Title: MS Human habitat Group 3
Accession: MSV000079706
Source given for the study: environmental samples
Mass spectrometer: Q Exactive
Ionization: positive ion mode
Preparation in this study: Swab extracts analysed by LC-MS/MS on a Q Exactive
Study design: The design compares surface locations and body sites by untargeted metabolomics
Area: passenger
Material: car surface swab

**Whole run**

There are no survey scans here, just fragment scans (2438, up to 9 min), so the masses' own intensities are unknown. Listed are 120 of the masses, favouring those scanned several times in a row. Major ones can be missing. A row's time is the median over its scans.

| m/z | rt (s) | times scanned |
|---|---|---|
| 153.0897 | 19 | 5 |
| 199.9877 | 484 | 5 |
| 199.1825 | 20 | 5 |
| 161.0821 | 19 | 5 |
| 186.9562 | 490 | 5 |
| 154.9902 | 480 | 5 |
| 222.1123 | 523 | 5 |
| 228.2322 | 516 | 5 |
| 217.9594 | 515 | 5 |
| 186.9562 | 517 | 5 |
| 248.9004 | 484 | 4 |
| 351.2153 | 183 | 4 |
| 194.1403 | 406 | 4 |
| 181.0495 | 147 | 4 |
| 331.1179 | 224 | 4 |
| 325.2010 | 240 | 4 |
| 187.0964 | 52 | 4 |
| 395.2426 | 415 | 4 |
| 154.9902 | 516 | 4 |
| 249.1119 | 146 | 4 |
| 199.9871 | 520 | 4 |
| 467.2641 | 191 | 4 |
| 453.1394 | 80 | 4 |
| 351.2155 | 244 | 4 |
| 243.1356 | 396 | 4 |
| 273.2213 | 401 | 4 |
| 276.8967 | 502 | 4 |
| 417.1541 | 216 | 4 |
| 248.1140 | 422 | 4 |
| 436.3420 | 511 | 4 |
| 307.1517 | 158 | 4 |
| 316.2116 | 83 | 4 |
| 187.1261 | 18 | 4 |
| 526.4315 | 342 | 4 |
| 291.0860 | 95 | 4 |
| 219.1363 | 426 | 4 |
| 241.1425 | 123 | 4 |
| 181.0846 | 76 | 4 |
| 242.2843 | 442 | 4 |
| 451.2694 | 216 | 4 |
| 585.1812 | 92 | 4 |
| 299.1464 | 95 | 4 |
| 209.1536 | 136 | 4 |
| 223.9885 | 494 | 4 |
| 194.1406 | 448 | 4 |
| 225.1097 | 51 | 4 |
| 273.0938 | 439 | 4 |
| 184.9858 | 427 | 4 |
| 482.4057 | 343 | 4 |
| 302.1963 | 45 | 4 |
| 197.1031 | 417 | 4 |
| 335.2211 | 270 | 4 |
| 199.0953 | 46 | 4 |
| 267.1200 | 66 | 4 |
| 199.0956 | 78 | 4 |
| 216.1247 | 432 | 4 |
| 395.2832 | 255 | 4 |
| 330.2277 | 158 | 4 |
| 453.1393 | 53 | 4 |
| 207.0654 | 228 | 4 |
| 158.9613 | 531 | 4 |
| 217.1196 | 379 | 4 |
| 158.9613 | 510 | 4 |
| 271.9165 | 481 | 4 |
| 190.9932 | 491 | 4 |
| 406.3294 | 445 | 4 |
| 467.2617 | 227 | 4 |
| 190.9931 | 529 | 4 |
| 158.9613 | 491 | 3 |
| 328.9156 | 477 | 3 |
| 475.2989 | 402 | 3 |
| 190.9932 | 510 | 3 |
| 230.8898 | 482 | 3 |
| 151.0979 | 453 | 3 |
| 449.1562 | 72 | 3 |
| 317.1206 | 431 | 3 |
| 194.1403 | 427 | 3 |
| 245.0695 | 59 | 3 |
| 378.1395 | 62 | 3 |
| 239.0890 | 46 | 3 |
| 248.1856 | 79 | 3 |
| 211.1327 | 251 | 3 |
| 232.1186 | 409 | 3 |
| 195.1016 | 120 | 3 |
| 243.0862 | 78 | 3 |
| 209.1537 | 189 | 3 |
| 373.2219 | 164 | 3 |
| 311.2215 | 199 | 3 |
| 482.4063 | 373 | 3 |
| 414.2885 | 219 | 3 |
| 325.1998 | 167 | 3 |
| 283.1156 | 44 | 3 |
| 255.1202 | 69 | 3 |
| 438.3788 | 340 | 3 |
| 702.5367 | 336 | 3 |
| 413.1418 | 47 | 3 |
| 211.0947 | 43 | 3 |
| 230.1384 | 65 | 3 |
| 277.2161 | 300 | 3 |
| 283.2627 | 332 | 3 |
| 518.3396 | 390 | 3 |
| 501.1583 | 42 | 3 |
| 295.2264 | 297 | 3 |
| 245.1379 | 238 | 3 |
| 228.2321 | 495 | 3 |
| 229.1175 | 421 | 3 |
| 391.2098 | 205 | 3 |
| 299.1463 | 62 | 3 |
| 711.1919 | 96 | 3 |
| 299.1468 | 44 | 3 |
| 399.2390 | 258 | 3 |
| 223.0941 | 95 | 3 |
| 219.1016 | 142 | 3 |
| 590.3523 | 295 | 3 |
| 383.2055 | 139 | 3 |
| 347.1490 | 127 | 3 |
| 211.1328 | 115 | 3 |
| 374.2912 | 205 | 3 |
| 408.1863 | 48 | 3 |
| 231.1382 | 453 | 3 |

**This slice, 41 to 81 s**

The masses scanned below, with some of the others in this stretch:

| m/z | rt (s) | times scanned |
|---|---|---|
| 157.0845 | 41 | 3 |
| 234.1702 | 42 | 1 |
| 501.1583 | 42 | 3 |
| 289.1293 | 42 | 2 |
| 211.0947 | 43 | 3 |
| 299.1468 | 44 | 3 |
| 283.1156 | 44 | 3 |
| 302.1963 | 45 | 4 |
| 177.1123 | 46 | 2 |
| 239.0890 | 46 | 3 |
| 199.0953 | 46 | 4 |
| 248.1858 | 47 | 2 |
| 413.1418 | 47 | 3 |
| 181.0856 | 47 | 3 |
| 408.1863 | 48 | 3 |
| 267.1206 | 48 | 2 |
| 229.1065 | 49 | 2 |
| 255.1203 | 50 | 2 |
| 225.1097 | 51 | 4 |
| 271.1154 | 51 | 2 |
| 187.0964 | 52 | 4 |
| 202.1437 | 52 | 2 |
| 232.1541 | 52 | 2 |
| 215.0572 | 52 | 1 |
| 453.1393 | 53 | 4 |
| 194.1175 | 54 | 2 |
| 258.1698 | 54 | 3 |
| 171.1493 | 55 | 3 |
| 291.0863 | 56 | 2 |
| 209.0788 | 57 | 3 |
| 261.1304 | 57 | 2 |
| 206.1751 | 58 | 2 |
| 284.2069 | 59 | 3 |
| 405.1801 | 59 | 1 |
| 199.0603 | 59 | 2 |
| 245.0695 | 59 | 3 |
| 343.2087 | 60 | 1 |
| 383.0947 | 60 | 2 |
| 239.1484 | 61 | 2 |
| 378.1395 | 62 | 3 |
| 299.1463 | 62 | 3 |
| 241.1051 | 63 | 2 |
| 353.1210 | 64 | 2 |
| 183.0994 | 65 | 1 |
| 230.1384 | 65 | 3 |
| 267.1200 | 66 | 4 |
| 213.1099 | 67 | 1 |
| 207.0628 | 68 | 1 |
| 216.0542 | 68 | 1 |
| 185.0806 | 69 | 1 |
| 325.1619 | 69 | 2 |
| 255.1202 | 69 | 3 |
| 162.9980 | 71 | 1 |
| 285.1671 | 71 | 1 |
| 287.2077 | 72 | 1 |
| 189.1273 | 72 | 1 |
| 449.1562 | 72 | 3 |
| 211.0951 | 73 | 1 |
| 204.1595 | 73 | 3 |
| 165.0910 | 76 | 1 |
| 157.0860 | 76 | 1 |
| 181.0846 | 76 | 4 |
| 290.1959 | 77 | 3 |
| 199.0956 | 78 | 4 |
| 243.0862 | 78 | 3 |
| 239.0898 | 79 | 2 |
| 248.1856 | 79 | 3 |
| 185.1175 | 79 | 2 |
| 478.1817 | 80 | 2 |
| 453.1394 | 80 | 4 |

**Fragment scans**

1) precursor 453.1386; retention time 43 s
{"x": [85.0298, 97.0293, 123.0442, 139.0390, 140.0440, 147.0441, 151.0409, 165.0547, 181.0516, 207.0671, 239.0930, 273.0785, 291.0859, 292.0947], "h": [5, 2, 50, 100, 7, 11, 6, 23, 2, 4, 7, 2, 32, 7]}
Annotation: Mass differences fit C6H10O5 to 291.0859. [M+H]+ of C21H24O11; a weak lead is Catechin 7-O-glucopyranoside, OCC1OC(Oc2cc(O)c3c(c2)OC(c2ccc(O)c(O)c2)C(O)C3)C(O)C(O)C1O or something close to it. Likely class: Flavonoids.

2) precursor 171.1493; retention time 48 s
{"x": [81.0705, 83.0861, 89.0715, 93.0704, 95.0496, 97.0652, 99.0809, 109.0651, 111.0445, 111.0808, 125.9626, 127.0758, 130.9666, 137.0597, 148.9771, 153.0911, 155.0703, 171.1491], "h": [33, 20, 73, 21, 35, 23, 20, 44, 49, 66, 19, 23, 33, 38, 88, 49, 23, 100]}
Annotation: Composition C9H19N2O+; not identified further. This scan alone may not settle the call. Much of the strong signal is not assigned to this ion.

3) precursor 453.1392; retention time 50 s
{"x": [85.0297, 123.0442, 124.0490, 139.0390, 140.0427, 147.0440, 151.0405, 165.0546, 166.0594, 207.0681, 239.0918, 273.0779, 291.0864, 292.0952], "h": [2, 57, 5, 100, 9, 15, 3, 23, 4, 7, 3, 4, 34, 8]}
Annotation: Mass differences fit C6H10O5 to 291.0864. [M+H]+ of C21H24O11; a weak lead is Catechin 7-O-glucopyranoside, OCC1OC(Oc2cc(O)c3c(c2)OC(c2ccc(O)c(O)c2)C(O)C3)C(O)C(O)C1O or something close to it. Likely class: Flavonoids.

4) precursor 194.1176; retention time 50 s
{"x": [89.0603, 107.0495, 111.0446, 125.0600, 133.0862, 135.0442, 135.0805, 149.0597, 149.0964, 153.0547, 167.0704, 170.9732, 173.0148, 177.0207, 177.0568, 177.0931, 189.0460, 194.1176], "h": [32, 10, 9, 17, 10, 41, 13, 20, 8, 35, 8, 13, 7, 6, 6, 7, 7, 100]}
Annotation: Mass differences fit C2H7N to 149.0597, C3H9N to 135.0442. Composition C11H16NO2+; not identified further.

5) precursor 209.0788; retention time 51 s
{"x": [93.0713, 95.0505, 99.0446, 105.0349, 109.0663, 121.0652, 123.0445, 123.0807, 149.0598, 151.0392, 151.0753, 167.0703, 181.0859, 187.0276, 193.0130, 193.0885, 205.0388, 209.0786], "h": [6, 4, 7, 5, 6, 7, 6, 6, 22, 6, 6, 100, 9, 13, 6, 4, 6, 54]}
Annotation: Ion C9H14NaO4+, likely [M+Na]+ of C9H14O4; structure open. This scan alone may not settle the call.

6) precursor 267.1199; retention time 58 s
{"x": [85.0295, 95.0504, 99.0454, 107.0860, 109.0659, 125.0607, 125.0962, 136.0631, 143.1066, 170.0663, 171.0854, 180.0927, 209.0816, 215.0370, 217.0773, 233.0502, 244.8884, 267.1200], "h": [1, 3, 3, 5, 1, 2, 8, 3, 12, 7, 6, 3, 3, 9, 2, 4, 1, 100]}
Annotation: Ion formula probably C12H20NaO5+. This scan alone may not settle the call.

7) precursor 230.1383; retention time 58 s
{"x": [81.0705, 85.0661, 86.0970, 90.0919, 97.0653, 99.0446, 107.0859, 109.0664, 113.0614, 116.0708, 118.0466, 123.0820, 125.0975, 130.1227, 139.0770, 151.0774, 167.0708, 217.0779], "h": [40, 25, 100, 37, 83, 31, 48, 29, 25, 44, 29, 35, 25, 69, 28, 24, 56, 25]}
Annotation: Fragments: 167.0708 C9H11O3+, 107.0859 C8H11+, 97.0653 C6H9O+. Ion formula probably C11H20NO4+.

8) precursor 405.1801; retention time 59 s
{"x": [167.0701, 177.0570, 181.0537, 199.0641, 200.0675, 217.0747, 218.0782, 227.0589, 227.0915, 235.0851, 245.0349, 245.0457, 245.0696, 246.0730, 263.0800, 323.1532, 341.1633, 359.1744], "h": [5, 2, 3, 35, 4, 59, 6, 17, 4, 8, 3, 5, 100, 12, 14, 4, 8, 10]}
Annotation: Tentative formulas, best first: C16H29N4O6S+ 0.30. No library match.

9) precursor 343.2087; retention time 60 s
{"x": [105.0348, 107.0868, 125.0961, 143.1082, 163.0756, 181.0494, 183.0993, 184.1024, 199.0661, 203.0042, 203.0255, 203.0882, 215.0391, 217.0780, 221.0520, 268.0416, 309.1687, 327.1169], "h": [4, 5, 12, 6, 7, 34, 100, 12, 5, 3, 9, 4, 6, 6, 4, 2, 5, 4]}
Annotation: Ion formula probably C16H32NaO6+.

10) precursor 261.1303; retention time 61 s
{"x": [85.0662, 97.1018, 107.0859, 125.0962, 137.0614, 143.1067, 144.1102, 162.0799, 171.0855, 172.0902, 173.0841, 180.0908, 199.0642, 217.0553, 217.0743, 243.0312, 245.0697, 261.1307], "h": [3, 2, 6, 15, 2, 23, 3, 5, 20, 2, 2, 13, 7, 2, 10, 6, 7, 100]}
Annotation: Composition C10H22NaO6+; not identified further. This ion alone may not settle the call.

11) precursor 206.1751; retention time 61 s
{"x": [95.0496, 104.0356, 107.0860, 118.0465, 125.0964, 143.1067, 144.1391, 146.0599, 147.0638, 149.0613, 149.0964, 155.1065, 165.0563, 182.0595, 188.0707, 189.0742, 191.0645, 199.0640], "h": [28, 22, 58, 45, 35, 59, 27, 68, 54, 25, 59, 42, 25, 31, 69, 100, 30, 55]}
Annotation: Fragments: 143.1067 C8H15O2+, 107.0860 C8H11+, 95.0496 C6H7O+. Ion formula probably C10H24NO3+. Much of the strong signal is not assigned to this ion.

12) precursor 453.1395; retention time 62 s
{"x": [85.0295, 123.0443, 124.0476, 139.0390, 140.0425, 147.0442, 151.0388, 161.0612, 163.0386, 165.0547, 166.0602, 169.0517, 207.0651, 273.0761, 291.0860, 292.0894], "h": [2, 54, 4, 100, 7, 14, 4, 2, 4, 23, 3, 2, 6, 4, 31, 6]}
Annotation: Mass differences fit C6H10O5 to 291.0860. [M+H]+ of C21H24O11; a weak lead is Catechin 7-O-glucopyranoside, OCC1OC(Oc2cc(O)c3c(c2)OC(c2ccc(O)c(O)c2)C(O)C3)C(O)C(O)C1O or something close to it. Likely class: Flavonoids.

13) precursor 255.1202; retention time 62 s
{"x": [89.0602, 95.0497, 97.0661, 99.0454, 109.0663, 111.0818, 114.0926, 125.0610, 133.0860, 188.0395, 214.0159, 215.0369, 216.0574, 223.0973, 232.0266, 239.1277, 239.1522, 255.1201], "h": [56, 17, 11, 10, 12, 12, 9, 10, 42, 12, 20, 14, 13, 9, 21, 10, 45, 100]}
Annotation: Fragments with one fitting formula: 89.0602 C4H9O2+. Formula: undetermined. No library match.

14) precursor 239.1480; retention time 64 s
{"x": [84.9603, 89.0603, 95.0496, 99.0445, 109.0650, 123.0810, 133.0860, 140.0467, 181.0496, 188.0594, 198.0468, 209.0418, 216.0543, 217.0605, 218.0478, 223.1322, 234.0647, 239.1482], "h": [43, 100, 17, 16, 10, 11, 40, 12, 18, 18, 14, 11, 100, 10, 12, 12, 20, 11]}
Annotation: Composition C10H23O6+; not identified further.

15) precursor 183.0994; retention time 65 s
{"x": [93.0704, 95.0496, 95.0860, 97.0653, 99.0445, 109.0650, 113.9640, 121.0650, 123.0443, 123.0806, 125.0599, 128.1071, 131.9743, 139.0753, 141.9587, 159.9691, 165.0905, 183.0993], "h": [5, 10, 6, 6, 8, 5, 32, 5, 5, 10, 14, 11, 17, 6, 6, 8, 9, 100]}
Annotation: Fragments with one fitting formula: 125.0599 C7H9O2+, 123.0443 C7H7O2+, 109.0650 C7H9O+. Formula: undetermined. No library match.

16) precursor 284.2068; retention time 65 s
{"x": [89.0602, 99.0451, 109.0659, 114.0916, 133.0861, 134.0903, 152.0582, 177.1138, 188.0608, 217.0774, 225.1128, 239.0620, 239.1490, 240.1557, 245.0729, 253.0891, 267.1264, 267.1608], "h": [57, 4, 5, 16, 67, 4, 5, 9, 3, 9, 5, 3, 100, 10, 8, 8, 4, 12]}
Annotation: Mass differences fit C2H7N to 239.1490. Ion C12H30NO6+, likely [M+NH4]+ of C12H26O6; structure open. Likely class: Organooxygen compounds. This scan alone may not settle the call.
Candidates for C12H26O6 [M+NH4]+, with the chance of each: 3,6,9,12,15-Pentaoxaheptadecan-1-ol, CCOCCOCCOCCOCCOCCO, p=0.49 | not listed, p=0.51

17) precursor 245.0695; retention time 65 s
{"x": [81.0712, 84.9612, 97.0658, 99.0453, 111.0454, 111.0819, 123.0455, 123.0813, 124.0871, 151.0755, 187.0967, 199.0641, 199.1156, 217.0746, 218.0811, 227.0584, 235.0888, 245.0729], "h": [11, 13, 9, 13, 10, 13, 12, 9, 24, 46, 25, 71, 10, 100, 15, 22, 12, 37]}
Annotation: Likely metal adduct ion. This scan alone may not settle the call.

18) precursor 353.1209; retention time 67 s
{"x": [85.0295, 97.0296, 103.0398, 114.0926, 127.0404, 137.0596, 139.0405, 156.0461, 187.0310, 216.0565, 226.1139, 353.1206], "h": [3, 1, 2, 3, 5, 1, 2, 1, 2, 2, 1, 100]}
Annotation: Composition C15H22NaO8+; not identified further. This ion alone may not settle the call.

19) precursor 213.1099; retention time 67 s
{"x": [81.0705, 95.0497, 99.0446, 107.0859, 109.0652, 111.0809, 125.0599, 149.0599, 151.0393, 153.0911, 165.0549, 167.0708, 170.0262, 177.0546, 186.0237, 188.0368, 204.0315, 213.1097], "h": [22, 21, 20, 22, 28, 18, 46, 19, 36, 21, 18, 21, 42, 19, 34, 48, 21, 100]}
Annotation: Assigned ions: 125.0599 C7H9O2+, 109.0652 C7H9O+, 81.0705 C6H9+. Ion formula probably C9H18NaO4+.

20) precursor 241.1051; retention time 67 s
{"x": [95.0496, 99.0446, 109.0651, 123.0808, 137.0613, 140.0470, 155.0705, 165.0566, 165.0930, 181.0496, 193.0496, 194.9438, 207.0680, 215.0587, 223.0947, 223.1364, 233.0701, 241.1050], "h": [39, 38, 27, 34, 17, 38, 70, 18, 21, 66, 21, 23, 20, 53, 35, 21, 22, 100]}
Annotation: Mass differences fit H2O to 223.0947. Fragments with one fitting formula: 99.0446 C5H7O2+. Formula: undetermined. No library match.

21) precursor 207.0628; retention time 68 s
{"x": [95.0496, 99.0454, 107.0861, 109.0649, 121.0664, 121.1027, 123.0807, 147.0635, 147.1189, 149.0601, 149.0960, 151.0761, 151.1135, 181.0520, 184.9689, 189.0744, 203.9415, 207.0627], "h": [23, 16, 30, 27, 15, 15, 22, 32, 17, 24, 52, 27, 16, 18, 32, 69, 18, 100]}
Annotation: Composition C9H12NaO4+; not identified further. This ion alone may not settle the call.

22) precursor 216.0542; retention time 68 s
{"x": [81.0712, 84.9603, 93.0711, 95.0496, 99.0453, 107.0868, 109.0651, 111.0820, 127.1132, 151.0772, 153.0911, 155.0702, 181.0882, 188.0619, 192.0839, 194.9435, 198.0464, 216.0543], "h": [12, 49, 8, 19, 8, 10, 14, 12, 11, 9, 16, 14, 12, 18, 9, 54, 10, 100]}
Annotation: Fragments with one fitting formula: 155.0702 C8H11O3+, 109.0651 C7H9O+, 95.0496 C6H7O+. Formula: undetermined. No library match.

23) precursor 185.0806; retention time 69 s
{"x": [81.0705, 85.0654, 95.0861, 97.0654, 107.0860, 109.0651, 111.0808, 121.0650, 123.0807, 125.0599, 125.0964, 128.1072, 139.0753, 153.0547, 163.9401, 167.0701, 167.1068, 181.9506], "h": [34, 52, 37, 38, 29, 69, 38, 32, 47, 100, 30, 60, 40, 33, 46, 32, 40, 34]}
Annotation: Mass differences fit CH4O to 153.0547, CH2O2 to 139.0753, C2H4O2 to 125.0599, C2H2O3 to 111.0808. Assigned ions: 125.0599 C7H9O2+, 109.0651 C7H9O+. Ion C9H13O4+, likely [M+H]+ of C9H12O4; structure open.

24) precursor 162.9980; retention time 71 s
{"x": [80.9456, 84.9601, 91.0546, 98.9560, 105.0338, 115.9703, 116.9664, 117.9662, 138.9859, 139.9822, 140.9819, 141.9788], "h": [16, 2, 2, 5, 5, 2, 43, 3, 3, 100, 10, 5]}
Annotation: Likely inorganic or metal-containing ion.

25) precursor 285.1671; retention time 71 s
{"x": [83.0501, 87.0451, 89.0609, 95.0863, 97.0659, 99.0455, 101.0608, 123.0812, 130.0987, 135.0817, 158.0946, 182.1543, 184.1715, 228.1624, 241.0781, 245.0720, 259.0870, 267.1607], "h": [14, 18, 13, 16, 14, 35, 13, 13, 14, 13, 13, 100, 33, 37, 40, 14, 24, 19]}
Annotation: Fragments with one fitting formula: 95.0863 C7H11+. Formula: undetermined. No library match.

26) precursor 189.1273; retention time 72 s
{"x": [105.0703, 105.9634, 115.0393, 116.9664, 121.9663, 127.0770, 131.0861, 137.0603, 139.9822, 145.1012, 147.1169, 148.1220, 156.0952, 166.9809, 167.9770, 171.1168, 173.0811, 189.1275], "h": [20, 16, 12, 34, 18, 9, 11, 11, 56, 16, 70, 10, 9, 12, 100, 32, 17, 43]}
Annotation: Mass differences fit H2O to 171.1168, C2H2O to 147.1169. Composition C13H17O+; not identified further. Much of the strong signal is not assigned to this ion.

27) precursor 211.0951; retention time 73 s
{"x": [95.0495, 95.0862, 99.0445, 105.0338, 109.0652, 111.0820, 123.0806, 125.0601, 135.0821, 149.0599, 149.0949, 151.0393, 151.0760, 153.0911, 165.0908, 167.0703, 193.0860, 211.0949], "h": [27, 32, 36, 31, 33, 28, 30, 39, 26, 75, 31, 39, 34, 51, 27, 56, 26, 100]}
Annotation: Mass differences fit CH2O2 to 165.0908. Ion formula probably C9H16NaO4+. The call may need more than this one scan.

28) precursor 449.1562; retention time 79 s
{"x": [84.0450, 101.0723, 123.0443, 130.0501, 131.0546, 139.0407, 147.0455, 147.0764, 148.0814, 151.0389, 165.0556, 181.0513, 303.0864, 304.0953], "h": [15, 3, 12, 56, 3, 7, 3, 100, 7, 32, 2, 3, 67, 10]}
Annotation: Ion C21H25N2O9+, likely [M+H]+ of C21H24N2O9; structure open.
Candidates for C21H24N2O9 [M+H]+, with the chance of each: NC(=O)CCC(NCc1c(O)cc(O)c2c1OC(c1ccc(O)c(O)c1)C(O)C2)C(=O)O (in silico), p=0.15 | not listed, p=0.85

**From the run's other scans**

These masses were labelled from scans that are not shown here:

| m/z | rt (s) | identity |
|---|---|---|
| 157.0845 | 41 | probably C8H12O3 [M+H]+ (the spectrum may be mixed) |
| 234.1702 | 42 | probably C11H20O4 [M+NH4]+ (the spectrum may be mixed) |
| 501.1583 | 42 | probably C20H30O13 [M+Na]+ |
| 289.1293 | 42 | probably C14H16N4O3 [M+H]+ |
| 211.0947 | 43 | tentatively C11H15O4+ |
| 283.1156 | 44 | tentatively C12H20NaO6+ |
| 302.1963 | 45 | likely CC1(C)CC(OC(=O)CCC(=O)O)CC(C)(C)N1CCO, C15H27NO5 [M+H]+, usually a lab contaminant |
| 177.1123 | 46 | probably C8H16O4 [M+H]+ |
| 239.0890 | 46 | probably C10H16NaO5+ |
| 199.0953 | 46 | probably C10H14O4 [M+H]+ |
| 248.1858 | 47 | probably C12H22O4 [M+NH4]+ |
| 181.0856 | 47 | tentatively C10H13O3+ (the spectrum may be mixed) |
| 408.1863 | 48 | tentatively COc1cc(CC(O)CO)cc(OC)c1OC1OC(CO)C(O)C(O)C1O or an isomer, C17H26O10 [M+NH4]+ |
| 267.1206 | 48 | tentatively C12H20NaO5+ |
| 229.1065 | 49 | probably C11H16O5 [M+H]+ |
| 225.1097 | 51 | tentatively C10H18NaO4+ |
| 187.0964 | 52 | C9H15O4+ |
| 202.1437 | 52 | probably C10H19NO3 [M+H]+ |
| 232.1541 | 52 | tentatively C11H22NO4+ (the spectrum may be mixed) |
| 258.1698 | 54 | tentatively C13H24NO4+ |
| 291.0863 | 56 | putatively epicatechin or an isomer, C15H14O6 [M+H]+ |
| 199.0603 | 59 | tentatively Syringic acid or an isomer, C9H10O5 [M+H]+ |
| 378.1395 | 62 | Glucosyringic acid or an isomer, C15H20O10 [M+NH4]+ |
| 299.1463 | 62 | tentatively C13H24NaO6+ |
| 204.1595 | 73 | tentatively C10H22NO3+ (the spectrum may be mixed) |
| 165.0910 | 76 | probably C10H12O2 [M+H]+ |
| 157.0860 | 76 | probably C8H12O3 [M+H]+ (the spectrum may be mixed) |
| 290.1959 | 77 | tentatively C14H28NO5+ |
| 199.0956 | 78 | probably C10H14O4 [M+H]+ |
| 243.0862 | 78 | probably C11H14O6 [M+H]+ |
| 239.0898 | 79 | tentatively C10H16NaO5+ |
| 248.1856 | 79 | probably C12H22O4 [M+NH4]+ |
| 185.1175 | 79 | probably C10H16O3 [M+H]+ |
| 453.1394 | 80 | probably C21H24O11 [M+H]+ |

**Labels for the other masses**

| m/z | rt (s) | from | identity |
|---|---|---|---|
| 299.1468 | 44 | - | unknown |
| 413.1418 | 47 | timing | probably [M+Na]+ of the molecule that gives 408.1863 (tentatively COc1cc(CC(O)CO)cc(OC)c1OC1OC(CO)C(O)C(O)C1O or an isomer) |
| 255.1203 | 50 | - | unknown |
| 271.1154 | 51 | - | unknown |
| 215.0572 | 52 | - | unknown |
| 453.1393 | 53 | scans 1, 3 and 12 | tentatively Catechin 7-O-glucopyranoside or an isomer, C21H24O11 [M+H]+ |
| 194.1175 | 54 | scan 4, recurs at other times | probably C11H16NO2+ (perhaps background, or a peak's tail) |
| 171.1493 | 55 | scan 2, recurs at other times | probably C9H19N2O+ (the spectrum may be mixed) (perhaps background, or a peak's tail) |
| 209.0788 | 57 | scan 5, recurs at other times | probably C9H14O4 [M+Na]+ (perhaps background, or a peak's tail) |
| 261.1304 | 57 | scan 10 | probably C10H22NaO6+ |
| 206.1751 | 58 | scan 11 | tentatively C10H24NO3+ (the spectrum may be mixed) |
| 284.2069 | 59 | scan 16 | probably C12H26O6 [M+NH4]+ |
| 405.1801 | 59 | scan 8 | unknown |
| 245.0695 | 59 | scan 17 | probably a metal adduct ion |
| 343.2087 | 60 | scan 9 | tentatively C16H32NaO6+ |
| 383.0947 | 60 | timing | probably [M+Na]+ of the molecule that gives 378.1395 (Glucosyringic acid or an isomer) |
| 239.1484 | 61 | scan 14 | probably C10H23O6+ |
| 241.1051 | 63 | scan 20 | unknown |
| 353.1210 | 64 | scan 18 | probably C15H22NaO8+ |
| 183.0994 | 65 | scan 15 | unknown |
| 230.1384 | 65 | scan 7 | tentatively C11H20NO4+ |
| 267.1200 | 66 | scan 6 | tentatively C12H20NaO5+ |
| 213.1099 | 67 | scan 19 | tentatively C9H18NaO4+ |
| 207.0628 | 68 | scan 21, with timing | probably [M+Na]+ of the molecule that gives 185.0806 (C9H12O4) |
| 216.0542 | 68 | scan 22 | unknown |
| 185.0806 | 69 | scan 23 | probably C9H12O4 [M+H]+ |
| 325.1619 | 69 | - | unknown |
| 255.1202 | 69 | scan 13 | unknown |
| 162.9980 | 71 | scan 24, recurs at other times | probably an inorganic or metal-containing ion (perhaps background, or a peak's tail) |
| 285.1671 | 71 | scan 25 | unknown |
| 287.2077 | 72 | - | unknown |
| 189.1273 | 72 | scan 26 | probably C13H17O+ (the spectrum may be mixed) |
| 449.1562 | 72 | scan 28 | probably C21H24N2O9 [M+H]+ |
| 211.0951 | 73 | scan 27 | tentatively C9H16NaO4+ |
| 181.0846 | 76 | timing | probably [M+H-H2O]+ of the molecule that gives 199.0956 (C10H14O4) |
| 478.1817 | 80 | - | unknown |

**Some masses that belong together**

- At 48 s, 2 masses probably come from one molecule, tentatively COc1cc(CC(O)CO)cc(OC)c1OC1OC(CO)C(O)C(O)C1O or an isomer (C17H26O10): 408.1863 [M+NH4]+ and 413.1418 [M+Na]+.
- At 62 s, 2 masses probably come from one molecule, Glucosyringic acid or an isomer (C15H20O10): 378.1395 [M+NH4]+ and 383.0947 [M+Na]+.
- At 69 s, 2 masses probably come from one molecule, C9H12O4: 185.0806 [M+H]+ and 207.0628 [M+Na]+.
- At 78 s, 2 masses probably come from one molecule, C10H14O4: 199.0956 [M+H]+ and 181.0846 [M+H-H2O]+.